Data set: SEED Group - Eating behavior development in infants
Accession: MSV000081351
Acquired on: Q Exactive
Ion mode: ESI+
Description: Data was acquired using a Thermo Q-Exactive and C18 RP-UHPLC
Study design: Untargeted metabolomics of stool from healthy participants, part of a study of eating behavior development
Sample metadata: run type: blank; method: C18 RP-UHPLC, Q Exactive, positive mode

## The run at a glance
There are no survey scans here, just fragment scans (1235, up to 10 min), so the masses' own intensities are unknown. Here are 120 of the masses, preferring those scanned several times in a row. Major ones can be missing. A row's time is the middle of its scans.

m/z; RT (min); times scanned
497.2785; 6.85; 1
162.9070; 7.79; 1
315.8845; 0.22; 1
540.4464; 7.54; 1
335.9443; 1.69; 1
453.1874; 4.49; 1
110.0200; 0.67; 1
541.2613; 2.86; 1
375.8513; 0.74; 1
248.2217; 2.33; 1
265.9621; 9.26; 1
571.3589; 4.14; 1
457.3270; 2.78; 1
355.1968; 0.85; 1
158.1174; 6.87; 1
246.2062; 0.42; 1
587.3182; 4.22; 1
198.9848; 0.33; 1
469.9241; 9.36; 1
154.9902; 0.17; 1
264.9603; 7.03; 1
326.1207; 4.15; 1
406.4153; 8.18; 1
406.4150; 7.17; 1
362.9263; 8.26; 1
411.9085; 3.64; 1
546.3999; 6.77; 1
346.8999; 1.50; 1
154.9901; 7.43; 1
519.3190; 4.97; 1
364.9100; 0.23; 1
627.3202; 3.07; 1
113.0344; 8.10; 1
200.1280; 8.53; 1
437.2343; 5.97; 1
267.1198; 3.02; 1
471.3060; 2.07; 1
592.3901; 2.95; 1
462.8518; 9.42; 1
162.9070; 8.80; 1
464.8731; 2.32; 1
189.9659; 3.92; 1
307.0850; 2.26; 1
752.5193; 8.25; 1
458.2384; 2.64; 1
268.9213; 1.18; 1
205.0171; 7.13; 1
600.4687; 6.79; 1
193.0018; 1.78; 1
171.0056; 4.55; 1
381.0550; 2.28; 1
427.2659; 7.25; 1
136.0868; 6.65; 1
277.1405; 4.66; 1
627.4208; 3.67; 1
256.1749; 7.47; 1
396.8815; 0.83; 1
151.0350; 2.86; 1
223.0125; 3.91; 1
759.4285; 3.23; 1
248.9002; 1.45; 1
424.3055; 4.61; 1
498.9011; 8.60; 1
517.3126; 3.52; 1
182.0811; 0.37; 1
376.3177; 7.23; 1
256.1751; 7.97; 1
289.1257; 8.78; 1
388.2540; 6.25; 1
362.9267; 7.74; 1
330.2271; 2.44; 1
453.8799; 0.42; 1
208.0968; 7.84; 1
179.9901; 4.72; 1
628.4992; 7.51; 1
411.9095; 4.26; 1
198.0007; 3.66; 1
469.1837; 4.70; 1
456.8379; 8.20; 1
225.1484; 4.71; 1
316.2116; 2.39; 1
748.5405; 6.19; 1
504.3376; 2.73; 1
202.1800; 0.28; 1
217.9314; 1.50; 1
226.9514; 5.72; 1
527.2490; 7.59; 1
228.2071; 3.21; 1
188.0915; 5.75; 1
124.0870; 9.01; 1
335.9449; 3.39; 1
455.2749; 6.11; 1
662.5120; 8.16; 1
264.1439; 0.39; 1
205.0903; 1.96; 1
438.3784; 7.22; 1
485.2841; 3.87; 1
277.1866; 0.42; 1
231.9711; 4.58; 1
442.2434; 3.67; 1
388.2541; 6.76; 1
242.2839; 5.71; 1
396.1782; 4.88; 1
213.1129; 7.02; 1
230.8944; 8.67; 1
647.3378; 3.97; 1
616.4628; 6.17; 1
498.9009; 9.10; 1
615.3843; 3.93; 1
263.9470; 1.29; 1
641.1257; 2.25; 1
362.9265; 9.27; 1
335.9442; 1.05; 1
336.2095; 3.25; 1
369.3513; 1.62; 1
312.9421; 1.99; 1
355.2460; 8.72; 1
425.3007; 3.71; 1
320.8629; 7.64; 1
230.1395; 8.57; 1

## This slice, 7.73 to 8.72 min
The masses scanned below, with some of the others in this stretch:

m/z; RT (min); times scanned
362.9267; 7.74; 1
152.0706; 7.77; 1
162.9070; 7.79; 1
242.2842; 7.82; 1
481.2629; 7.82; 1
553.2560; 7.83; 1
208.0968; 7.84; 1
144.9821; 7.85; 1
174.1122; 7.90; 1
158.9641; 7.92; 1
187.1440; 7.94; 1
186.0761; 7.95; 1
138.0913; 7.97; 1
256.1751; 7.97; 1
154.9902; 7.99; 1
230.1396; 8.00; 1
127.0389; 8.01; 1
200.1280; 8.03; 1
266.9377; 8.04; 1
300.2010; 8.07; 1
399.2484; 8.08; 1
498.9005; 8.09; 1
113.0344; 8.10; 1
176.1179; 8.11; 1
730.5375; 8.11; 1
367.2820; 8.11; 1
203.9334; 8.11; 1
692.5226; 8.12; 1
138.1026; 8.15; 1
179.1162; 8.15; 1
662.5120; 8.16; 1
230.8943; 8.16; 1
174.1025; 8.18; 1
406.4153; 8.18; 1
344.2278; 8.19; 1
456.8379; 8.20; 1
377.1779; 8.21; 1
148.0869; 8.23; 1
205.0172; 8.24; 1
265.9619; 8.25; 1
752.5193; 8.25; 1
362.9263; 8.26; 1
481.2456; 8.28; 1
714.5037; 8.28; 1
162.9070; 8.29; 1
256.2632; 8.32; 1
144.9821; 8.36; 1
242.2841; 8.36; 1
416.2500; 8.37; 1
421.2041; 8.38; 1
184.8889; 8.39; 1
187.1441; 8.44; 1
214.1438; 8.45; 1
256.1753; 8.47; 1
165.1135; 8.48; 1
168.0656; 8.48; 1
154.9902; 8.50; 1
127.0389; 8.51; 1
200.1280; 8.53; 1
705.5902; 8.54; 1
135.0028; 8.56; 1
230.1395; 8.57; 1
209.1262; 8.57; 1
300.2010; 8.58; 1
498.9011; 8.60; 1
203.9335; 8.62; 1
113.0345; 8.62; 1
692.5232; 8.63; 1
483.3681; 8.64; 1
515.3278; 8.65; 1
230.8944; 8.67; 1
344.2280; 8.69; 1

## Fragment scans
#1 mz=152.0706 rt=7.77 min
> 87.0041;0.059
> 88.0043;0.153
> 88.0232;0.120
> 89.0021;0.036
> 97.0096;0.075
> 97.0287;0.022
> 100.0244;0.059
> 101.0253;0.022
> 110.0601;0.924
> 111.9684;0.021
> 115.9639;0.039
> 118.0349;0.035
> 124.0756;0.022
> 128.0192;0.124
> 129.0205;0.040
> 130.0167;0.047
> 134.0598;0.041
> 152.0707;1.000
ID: Likely formula C8H9NO2 ([M+H]+, ion C8H10NO2+). Estimated probability 0.95.
Fragment ions: 110.0601 = C6H8NO+ loss of C2H2O; 134.0598 = C8H8NO+ loss of H2O; 152.0707 = C8H10NO2+ (precursor)
Candidates for C8H9NO2 [M+H]+, with the chance of each: Acetaminophen, CC(=O)Nc1ccc(O)cc1 (0.26); 3-Acetamidophenol, CC(=O)Nc1cccc(O)c1 (0.07); N-(oxepin-2-yl)acetamide, CC(=O)NC1=CC=CC=CO1 (0.04); other (0.63)

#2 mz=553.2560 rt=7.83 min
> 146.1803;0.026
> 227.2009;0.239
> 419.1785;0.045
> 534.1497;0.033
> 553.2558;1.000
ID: Best ion formula, uncertain: C33H38NaO6+. Estimated probability 0.54.
Fragment ions: 227.2009 = C14H27O2+; 553.2558 = C33H38NaO6+ (precursor)

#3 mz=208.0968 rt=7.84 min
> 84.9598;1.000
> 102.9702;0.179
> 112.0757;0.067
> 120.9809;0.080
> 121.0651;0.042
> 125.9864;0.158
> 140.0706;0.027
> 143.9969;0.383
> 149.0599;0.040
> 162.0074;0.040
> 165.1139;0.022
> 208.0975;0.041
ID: Probably not a sample metabolite as such: calcium adduct ion, CaC5H18N3O3+. Estimated probability 0.67.

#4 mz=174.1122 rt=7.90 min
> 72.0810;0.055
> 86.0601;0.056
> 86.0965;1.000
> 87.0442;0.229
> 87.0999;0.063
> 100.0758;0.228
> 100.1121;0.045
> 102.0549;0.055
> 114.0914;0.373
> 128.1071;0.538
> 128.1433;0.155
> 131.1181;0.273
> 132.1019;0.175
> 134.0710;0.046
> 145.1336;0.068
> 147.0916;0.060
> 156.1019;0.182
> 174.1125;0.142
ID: Likely formula C8H15NO3 ([M+H]+, ion C8H16NO3+). Estimated probability 0.98.
Fragment ions: 72.0810 = C4H10N+ loss of C4H6O3; 86.0601 = C4H8NO+ loss of C4H8O2; 86.0965 = C5H12N+ loss of C3H4O3; 87.0442 = C4H7O2+ loss of C4H9NO; 100.0758 = C5H10NO+ loss of C3H6O2; 100.1121 = C6H14N+ loss of C2H2O3; 102.0549 = C4H8NO2+ loss of C4H8O; 114.0914 = C6H12NO+ loss of C2H4O2; 128.1071 = C7H14NO+ loss of CH2O2; 132.1019 = C6H14NO2+ loss of C2H2O; 156.1019 = C8H14NO2+ loss of H2O; 174.1125 = C8H16NO3+ (precursor)
Candidates for C8H15NO3 [M+H]+, with the chance of each: N-acetyl-l-leucine, CC(=O)NC(CC(C)C)C(=O)O (0.30); N-Acetyl-allo-isoleucine, CCC(C)C(NC(C)=O)C(=O)O (0.07); N-acetyl-d-norleucine, CCCCC(NC(C)=O)C(=O)O (0.04); other (0.59)

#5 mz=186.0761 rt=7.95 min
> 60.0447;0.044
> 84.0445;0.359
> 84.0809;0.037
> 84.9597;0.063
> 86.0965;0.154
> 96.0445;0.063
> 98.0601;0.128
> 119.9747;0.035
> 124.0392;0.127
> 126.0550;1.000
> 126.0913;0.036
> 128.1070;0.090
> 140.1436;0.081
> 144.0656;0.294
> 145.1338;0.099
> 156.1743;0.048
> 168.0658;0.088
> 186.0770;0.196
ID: Composition C8H12NO4+; not identified further. Estimated probability 1.00.
Fragment ions: 60.0447 = C2H6NO+ loss of C6H6O3; 84.0445 = C4H6NO+ loss of C4H6O3; 86.0965 = C5H12N+ loss of C3O4; 96.0445 = C5H6NO+ loss of C3H6O3; 98.0601 = C5H8NO+ loss of C3H4O3; 124.0392 = C6H6NO2+ loss of C2H6O2; 126.0550 = C6H8NO2+ loss of C2H4O2; 144.0656 = C6H10NO3+ loss of C2H2O; 168.0658 = C8H10NO3+ loss of H2O; 186.0770 = C8H12NO4+ (precursor)
Candidates, with the chance of each: CC(=O)NC1C2OCC(O2)C(O)C1O as [M+H-H2O]+ (0.06); N-acetylglucosamine, CC(=O)NC1C(O)OC(CO)C(O)C1O as [M+H-2H2O]+ (0.05); CC(=O)NC1=CC(O)C(CO)OC1O as [M+H-H2O]+ (0.03); other (0.86)

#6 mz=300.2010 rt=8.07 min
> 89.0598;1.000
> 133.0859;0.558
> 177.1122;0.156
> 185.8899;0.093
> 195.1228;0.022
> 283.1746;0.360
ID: [M+NH4]+ of C12H26O7: Hexaethylene glycol, OCCOCCOCCOCCOCCOCCO. Estimated probability 0.94. Likely class: Organooxygen compounds.
Fragment ions: 89.0598 = C4H9O2+ (piece *CCOCCO); 133.0859 = C6H13O3+ (piece *CCOCCOCCO); 283.1746 = C12H27O7+ loss of NH3
Candidates for C12H26O7 [M+NH4]+, with the chance of each: Hexaethylene glycol, OCCOCCOCCOCCOCCOCCO (0.94); other (0.06)

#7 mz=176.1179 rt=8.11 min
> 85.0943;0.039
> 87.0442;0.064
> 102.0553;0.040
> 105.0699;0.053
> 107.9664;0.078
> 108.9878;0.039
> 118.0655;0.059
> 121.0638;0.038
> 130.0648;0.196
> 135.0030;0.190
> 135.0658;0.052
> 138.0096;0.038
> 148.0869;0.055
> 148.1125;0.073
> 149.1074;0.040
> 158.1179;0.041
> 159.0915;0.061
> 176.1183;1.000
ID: Likely formula C10H13N3 ([M+H]+, ion C10H14N3+).

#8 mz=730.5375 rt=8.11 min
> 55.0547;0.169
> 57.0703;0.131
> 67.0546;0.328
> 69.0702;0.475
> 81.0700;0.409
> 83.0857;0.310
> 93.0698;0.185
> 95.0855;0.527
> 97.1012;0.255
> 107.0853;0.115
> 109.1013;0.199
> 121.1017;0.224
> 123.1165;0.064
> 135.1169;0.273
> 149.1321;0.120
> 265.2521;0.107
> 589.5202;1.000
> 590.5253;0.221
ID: phosphatidylethanolamine; PE 35:2; C40H76NO8P; [M+H]+.
Fragment ions: 55.0547 = C4H7+; 57.0703 = C4H9+; 67.0546 = C5H7+; 69.0702 = C5H9+; 81.0700 = C6H9+; 83.0857 = C6H11+; 93.0698 = C7H9+; 95.0855 = C7H11+; 97.1012 = C7H13+; 107.0853 = C8H11+; 109.1013 = C8H13+; 121.1017 = C9H13+; 123.1165 = C9H15+; 135.1169 = C10H15+; 149.1321 = C11H17+; 265.2521 = C18H33O+; 589.5202 = C38H69O4+ loss of C2H8NO4P

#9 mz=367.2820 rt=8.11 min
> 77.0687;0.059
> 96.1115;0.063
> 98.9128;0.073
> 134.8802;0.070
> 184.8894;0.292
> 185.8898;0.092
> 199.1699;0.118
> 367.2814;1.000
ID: Composition C20H40NaO4+; not identified further. Another ion of the same compound would help confirm this.

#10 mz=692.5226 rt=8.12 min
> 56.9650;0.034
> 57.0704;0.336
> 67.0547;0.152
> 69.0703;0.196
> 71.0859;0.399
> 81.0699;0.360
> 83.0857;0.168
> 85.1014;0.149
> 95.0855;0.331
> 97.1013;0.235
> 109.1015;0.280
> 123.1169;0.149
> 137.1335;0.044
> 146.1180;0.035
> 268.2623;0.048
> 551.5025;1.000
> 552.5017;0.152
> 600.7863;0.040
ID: Fragments are those of a phosphatidylethanolamine. Mass fits PE 32:0, C37H74NO8P, as [M+H]+.
Fragment ions: 57.0704 = C4H9+; 67.0547 = C5H7+; 69.0703 = C5H9+; 71.0859 = C5H11+; 81.0699 = C6H9+; 83.0857 = C6H11+; 85.1014 = C6H13+; 95.0855 = C7H11+; 97.1013 = C7H13+; 109.1015 = C8H13+; 123.1169 = C9H15+; 551.5025 = C35H67O4+ loss of C2H8NO4P

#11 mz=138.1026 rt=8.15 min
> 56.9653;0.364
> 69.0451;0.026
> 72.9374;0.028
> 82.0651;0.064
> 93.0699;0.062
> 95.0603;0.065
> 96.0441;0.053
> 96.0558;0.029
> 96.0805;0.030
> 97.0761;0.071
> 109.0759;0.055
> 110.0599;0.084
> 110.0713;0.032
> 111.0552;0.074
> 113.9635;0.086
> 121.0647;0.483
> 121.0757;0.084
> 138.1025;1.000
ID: Likely formula C7H11N3 ([M+H]+, ion C7H12N3+).

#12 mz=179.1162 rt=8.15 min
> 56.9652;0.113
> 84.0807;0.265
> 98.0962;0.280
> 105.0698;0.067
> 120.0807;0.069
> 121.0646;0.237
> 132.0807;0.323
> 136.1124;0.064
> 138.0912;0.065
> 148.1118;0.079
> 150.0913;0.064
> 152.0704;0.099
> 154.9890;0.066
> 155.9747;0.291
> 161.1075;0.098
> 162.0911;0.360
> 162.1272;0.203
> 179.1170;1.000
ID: Best ion formula, uncertain: C10H15N2O+. Estimated probability 0.80.
Fragment ions: 84.0807 = C5H10N+ loss of C5H5NO; 98.0962 = C6H12N+ loss of C4H3NO; 105.0698 = C8H9+ loss of C2H6N2O; 120.0807 = C8H10N+ loss of C2H5NO; 121.0646 = C8H9O+ loss of C2H6N2; 132.0807 = C9H10N+ loss of CH5NO; 136.1124 = C9H14N+ loss of HNCO; 138.0912 = C8H12NO+ loss of C2H3N; 150.0913 = C9H12NO+ loss of CH3N; 161.1075 = C10H13N2+ loss of H2O; 162.0911 = C10H12NO+ loss of NH3; 179.1170 = C10H15N2O+ (precursor)

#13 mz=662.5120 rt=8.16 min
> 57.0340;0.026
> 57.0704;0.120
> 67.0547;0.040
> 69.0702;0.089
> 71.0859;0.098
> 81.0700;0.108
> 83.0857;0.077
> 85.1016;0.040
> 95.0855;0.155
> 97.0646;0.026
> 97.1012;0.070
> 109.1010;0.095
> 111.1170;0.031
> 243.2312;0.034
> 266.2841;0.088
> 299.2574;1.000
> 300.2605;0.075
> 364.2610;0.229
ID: Likely formula C36H72NO7P ([M+H]+, ion C36H73NO7P+). Estimated probability 0.98. Likely class: Glycerophospholipids.
Fragment ions: 57.0704 = C4H9+; 67.0547 = C5H7+; 69.0702 = C5H9+; 71.0859 = C5H11+; 81.0700 = C6H9+; 83.0857 = C6H11+; 95.0855 = C7H11+; 97.1012 = C7H13+; 109.1010 = C8H13+; 266.2841 = C18H36N+; 299.2574 = C18H35O3+; 364.2610 = C18H39NO4P+

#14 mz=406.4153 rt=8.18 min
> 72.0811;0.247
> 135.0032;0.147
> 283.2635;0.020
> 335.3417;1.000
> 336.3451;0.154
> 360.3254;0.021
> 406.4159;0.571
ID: Composition C26H52N3+; not identified further. Estimated probability 0.96.
Fragment ions: 72.0811 = C4H10N+; 335.3417 = C22H43N2+ loss of C4H9N; 406.4159 = C26H52N3+ (precursor)

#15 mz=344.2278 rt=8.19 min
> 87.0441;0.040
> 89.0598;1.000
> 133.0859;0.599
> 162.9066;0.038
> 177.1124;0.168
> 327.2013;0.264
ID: [M+NH4]+ of C14H30O8: heptaethylene glycol, OCCOCCOCCOCCOCCOCCOCCO. Estimated probability 0.96. Likely class: Organooxygen compounds.
Fragment ions: 89.0598 = C4H9O2+ (piece *CCOCCO); 133.0859 = C6H13O3+ (piece *CCOCCOCCO); 177.1124 = C8H17O4+ (piece *CCOCCOCCOCCO); 327.2013 = C14H31O8+ loss of NH3
Candidates for C14H30O8 [M+NH4]+, with the chance of each: heptaethylene glycol, OCCOCCOCCOCCOCCOCCOCCO (0.96); other (0.04)

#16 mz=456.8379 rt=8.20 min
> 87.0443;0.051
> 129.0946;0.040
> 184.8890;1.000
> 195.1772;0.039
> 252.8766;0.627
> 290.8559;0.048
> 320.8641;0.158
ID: Likely inorganic or metal-containing ion. Estimated probability 0.80.

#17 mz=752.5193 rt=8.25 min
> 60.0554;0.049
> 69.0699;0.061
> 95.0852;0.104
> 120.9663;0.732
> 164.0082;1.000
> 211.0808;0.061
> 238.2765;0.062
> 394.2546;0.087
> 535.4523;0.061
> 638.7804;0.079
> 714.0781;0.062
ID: Likely formula C40H76NO8P ([M+Na]+, ion C40H76NNaO8P+). Estimated probability 0.97. Likely class: Glycerophospholipids.
Fragment ions: 69.0699 = C5H9+; 95.0852 = C7H11+; 164.0082 = C2H8NNaO4P+; 535.4523 = C37H59O2+

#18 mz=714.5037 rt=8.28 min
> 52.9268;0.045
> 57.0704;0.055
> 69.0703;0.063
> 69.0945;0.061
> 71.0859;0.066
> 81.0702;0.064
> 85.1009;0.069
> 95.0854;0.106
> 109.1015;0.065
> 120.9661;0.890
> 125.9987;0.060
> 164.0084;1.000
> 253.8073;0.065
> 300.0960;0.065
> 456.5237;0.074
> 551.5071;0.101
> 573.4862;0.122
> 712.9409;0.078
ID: Likely formula C37H74NO8P ([M+Na]+, ion C37H74NNaO8P+). Estimated probability 0.94. Likely class: Glycerophospholipids.
Fragment ions: 57.0704 = C4H9+; 69.0703 = C5H9+; 71.0859 = C5H11+; 81.0702 = C6H9+; 85.1009 = C6H13+; 95.0854 = C7H11+; 109.1015 = C8H13+; 164.0084 = C2H8NNaO4P+; 573.4862 = C35H66NaO4+ loss of C2H8NO4P

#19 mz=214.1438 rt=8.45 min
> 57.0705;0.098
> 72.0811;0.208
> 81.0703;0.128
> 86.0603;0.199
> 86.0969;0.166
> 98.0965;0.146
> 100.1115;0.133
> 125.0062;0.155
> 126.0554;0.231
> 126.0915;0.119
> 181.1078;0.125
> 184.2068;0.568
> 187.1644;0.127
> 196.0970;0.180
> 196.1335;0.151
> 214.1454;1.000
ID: Precursor loses H2O to 196.1335. Small ions: 126.0915 C7H12NO+, 126.0554 C6H8NO2+, 98.0965 C6H12N+, 86.0969 C5H12N+, 86.0603 C4H8NO+, 81.0703 C6H9+, 72.0811 C4H10N+.

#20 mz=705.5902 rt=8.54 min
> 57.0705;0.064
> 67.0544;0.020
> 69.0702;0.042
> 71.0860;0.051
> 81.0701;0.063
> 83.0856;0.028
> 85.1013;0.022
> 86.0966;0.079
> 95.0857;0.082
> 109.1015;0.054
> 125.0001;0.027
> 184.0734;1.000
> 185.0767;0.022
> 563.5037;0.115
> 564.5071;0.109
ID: SM 34:0;O2, C39H81N2O6P, [M+H]+; sphingomyelin by its class-specific fragments. Sum composition; the individual chains are not resolved.
Fragment ions: 57.0705 = C4H9+; 69.0702 = C5H9+; 71.0860 = C5H11+; 81.0701 = C6H9+; 86.0966 = C5H12N+; 95.0857 = C7H11+; 109.1015 = C8H13+; 184.0734 = C5H15NO4P+

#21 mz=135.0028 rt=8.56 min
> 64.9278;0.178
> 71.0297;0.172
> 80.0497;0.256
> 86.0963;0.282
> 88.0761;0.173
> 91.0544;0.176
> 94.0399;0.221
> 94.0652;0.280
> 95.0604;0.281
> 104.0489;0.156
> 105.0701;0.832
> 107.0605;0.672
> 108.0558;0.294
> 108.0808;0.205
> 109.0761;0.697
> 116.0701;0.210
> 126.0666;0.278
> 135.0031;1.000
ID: Likely inorganic or metal-containing ion. This scan alone may not settle the call. Estimated probability 0.78.

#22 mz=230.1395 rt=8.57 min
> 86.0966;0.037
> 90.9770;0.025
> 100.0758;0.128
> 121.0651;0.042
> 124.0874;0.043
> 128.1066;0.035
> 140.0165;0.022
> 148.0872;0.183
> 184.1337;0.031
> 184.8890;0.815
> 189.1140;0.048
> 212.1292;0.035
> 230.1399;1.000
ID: Best ion formula, uncertain: C11H20NO4+. The call may need more than this one scan.

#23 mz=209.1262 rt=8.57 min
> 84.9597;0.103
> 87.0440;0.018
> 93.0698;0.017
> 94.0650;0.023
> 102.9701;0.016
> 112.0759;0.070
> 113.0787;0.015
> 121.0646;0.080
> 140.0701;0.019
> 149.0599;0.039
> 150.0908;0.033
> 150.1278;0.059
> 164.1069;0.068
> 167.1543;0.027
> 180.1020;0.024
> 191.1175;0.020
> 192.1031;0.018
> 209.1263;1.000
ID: Composition C9H18N2NaO2+; not identified further. Another ion of the same compound would help confirm this.

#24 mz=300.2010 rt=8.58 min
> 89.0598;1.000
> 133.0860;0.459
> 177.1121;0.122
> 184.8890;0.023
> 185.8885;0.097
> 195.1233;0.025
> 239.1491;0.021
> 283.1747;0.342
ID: [M+NH4]+ of C12H26O7: Hexaethylene glycol, OCCOCCOCCOCCOCCOCCO. Estimated probability 0.94.
Fragment ions: 89.0598 = C4H9O2+ (piece *CCOCCO); 133.0860 = C6H13O3+ (piece *CCOCCOCCO); 283.1747 = C12H27O7+ loss of NH3
Candidates for C12H26O7 [M+NH4]+, with the chance of each: Hexaethylene glycol, OCCOCCOCCOCCOCCOCCO (0.94); other (0.06)

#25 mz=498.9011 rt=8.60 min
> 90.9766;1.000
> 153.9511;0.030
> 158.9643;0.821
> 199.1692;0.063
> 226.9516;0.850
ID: Likely salt cluster ion. Estimated probability 0.96.

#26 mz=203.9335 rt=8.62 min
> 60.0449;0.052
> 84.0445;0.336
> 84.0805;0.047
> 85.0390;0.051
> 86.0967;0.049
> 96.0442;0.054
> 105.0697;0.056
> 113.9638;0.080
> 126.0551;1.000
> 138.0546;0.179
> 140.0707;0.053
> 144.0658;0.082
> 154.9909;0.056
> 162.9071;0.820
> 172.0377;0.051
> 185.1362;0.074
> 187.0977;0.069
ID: Unknown.

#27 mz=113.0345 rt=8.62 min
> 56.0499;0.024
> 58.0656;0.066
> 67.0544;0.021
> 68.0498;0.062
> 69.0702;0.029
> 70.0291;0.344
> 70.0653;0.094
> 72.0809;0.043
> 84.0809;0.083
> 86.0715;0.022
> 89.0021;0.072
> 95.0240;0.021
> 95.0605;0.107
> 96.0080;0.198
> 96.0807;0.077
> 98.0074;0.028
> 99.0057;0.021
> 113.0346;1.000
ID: Likely formula C4H4N2O2 ([M+H]+, ion C4H5N2O2+).

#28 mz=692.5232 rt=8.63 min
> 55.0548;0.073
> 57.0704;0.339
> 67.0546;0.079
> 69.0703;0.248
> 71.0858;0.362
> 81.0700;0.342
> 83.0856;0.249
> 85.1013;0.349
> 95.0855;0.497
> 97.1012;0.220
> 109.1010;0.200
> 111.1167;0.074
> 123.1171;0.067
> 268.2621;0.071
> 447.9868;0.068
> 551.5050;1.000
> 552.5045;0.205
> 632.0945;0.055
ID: PE 32:0, C37H74NO8P, [M+H]+; phosphatidylethanolamine by its class-specific fragments. Sum composition; the individual chains are not resolved.
Fragment ions: 55.0548 = C4H7+; 57.0704 = C4H9+; 67.0546 = C5H7+; 69.0703 = C5H9+; 71.0858 = C5H11+; 81.0700 = C6H9+; 83.0856 = C6H11+; 85.1013 = C6H13+; 95.0855 = C7H11+; 97.1012 = C7H13+; 109.1010 = C8H13+; 111.1167 = C8H15+; 123.1171 = C9H15+; 551.5050 = C35H67O4+ loss of C2H8NO4P

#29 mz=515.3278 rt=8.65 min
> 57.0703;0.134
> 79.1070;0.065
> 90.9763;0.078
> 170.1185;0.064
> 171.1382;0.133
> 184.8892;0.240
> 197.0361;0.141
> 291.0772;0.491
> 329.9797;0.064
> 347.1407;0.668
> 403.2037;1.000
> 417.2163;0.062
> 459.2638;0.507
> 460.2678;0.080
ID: Likely formula C31H47O4P ([M+H]+, ion C31H48O4P+). Estimated probability 0.81.
Fragment ions: 57.0703 = C4H9+; 197.0361 = C9H10O3P+; 291.0772 = C15H16O4P+; 347.1407 = C19H24O4P+ loss of C12H24; 403.2037 = C23H32O4P+ loss of C8H16

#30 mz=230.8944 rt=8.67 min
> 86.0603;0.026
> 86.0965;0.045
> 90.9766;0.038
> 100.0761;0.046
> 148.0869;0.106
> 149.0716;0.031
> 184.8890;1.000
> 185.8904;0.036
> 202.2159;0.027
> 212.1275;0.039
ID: Precursor loses CH2O2 to 184.8890.

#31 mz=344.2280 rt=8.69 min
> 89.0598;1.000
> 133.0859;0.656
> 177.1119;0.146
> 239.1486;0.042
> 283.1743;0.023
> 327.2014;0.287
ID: [M+NH4]+ of C14H30O8: heptaethylene glycol, OCCOCCOCCOCCOCCOCCOCCO. Estimated probability 0.96.
Fragment ions: 89.0598 = C4H9O2+ (piece *CCOCCO); 133.0859 = C6H13O3+ (piece *CCOCCOCCO); 177.1119 = C8H17O4+ (piece *CCOCCOCCOCCO); 239.1486 = C10H23O6+ (piece *OCCOCCOCCOCCOCCO); 327.2014 = C14H31O8+ loss of NH3
Candidates for C14H30O8 [M+NH4]+, with the chance of each: heptaethylene glycol, OCCOCCOCCOCCOCCOCCOCCO (0.96); other (0.04)

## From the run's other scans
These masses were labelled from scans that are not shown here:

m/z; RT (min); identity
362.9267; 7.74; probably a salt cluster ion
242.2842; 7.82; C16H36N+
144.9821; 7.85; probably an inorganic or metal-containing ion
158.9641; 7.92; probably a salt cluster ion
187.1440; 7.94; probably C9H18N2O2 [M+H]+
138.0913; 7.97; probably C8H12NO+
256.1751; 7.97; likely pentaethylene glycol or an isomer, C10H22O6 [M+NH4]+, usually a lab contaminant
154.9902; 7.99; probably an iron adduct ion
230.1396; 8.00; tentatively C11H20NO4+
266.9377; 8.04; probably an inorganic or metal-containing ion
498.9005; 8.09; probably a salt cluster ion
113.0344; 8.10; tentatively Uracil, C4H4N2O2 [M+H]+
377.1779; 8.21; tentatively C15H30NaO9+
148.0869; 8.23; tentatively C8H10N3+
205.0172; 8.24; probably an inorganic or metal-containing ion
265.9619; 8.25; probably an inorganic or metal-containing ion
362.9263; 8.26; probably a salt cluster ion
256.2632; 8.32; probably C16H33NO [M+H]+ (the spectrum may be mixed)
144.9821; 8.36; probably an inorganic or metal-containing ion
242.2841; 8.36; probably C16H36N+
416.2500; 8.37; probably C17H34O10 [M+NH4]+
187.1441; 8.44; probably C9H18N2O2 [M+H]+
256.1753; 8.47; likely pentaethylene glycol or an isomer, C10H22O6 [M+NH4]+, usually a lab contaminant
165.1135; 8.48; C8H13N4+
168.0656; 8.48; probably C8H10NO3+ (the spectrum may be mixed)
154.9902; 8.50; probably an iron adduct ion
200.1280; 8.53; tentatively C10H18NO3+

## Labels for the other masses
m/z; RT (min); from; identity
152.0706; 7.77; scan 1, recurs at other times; probably C8H9NO2 [M+H]+ (perhaps background, or a peak's tail)
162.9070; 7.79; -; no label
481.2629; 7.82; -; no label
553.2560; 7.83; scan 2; tentatively C33H38NaO6+
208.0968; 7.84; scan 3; probably a calcium adduct ion
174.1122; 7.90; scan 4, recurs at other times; probably C8H15NO3 [M+H]+ (perhaps background, or a peak's tail)
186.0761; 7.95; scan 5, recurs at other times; C8H12NO4+ (perhaps background, or a peak's tail)
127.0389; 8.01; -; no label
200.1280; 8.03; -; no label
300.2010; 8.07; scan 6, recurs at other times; Hexaethylene glycol, C12H26O7 [M+NH4]+, usually a lab contaminant (perhaps background, or a peak's tail)
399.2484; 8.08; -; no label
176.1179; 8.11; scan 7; probably C10H13N3 [M+H]+
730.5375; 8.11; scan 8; PE 35:2, C40H76NO8P [M+H]+
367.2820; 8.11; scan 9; probably C20H40NaO4+
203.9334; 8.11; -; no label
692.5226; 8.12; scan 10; PE 32:0, C37H74NO8P [M+H]+
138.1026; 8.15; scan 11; probably C7H11N3 [M+H]+
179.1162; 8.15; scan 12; tentatively C10H15N2O+
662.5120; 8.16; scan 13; probably C36H72NO7P [M+H]+
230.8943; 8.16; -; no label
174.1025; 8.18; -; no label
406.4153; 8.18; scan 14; C26H52N3+
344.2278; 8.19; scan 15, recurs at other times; heptaethylene glycol, C14H30O8 [M+NH4]+, usually a lab contaminant (perhaps background, or a peak's tail)
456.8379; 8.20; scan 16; probably an inorganic or metal-containing ion
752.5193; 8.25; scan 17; probably C40H76NO8P [M+Na]+
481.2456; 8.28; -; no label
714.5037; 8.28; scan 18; probably C37H74NO8P [M+Na]+
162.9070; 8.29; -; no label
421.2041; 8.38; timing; probably [M+Na]+ of the molecule that gives 416.2500 (C17H34O10)
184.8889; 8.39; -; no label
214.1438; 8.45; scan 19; no label
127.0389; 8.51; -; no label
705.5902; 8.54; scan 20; SM 34:0;O2, C39H81N2O6P [M+H]+
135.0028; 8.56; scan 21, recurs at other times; probably an inorganic or metal-containing ion (perhaps background, or a peak's tail)
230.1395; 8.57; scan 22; tentatively C11H20NO4+
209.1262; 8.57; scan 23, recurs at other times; probably C9H18N2NaO2+ (perhaps background, or a peak's tail)
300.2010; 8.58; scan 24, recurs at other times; Hexaethylene glycol, C12H26O7 [M+NH4]+, usually a lab contaminant (perhaps background, or a peak's tail)
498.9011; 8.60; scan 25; probably a salt cluster ion
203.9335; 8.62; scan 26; no label
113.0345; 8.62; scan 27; probably C4H4N2O2 [M+H]+
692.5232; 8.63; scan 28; PE 32:0, C37H74NO8P [M+H]+
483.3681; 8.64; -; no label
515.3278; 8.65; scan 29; probably C31H47O4P [M+H]+
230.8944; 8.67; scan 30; no label
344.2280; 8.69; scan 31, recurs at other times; heptaethylene glycol, C14H30O8 [M+NH4]+, usually a lab contaminant (perhaps background, or a peak's tail)

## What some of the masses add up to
- At 8.37 min, 2 masses probably come from one molecule, C17H34O10: 416.2500 [M+NH4]+ and 421.2041 [M+Na]+.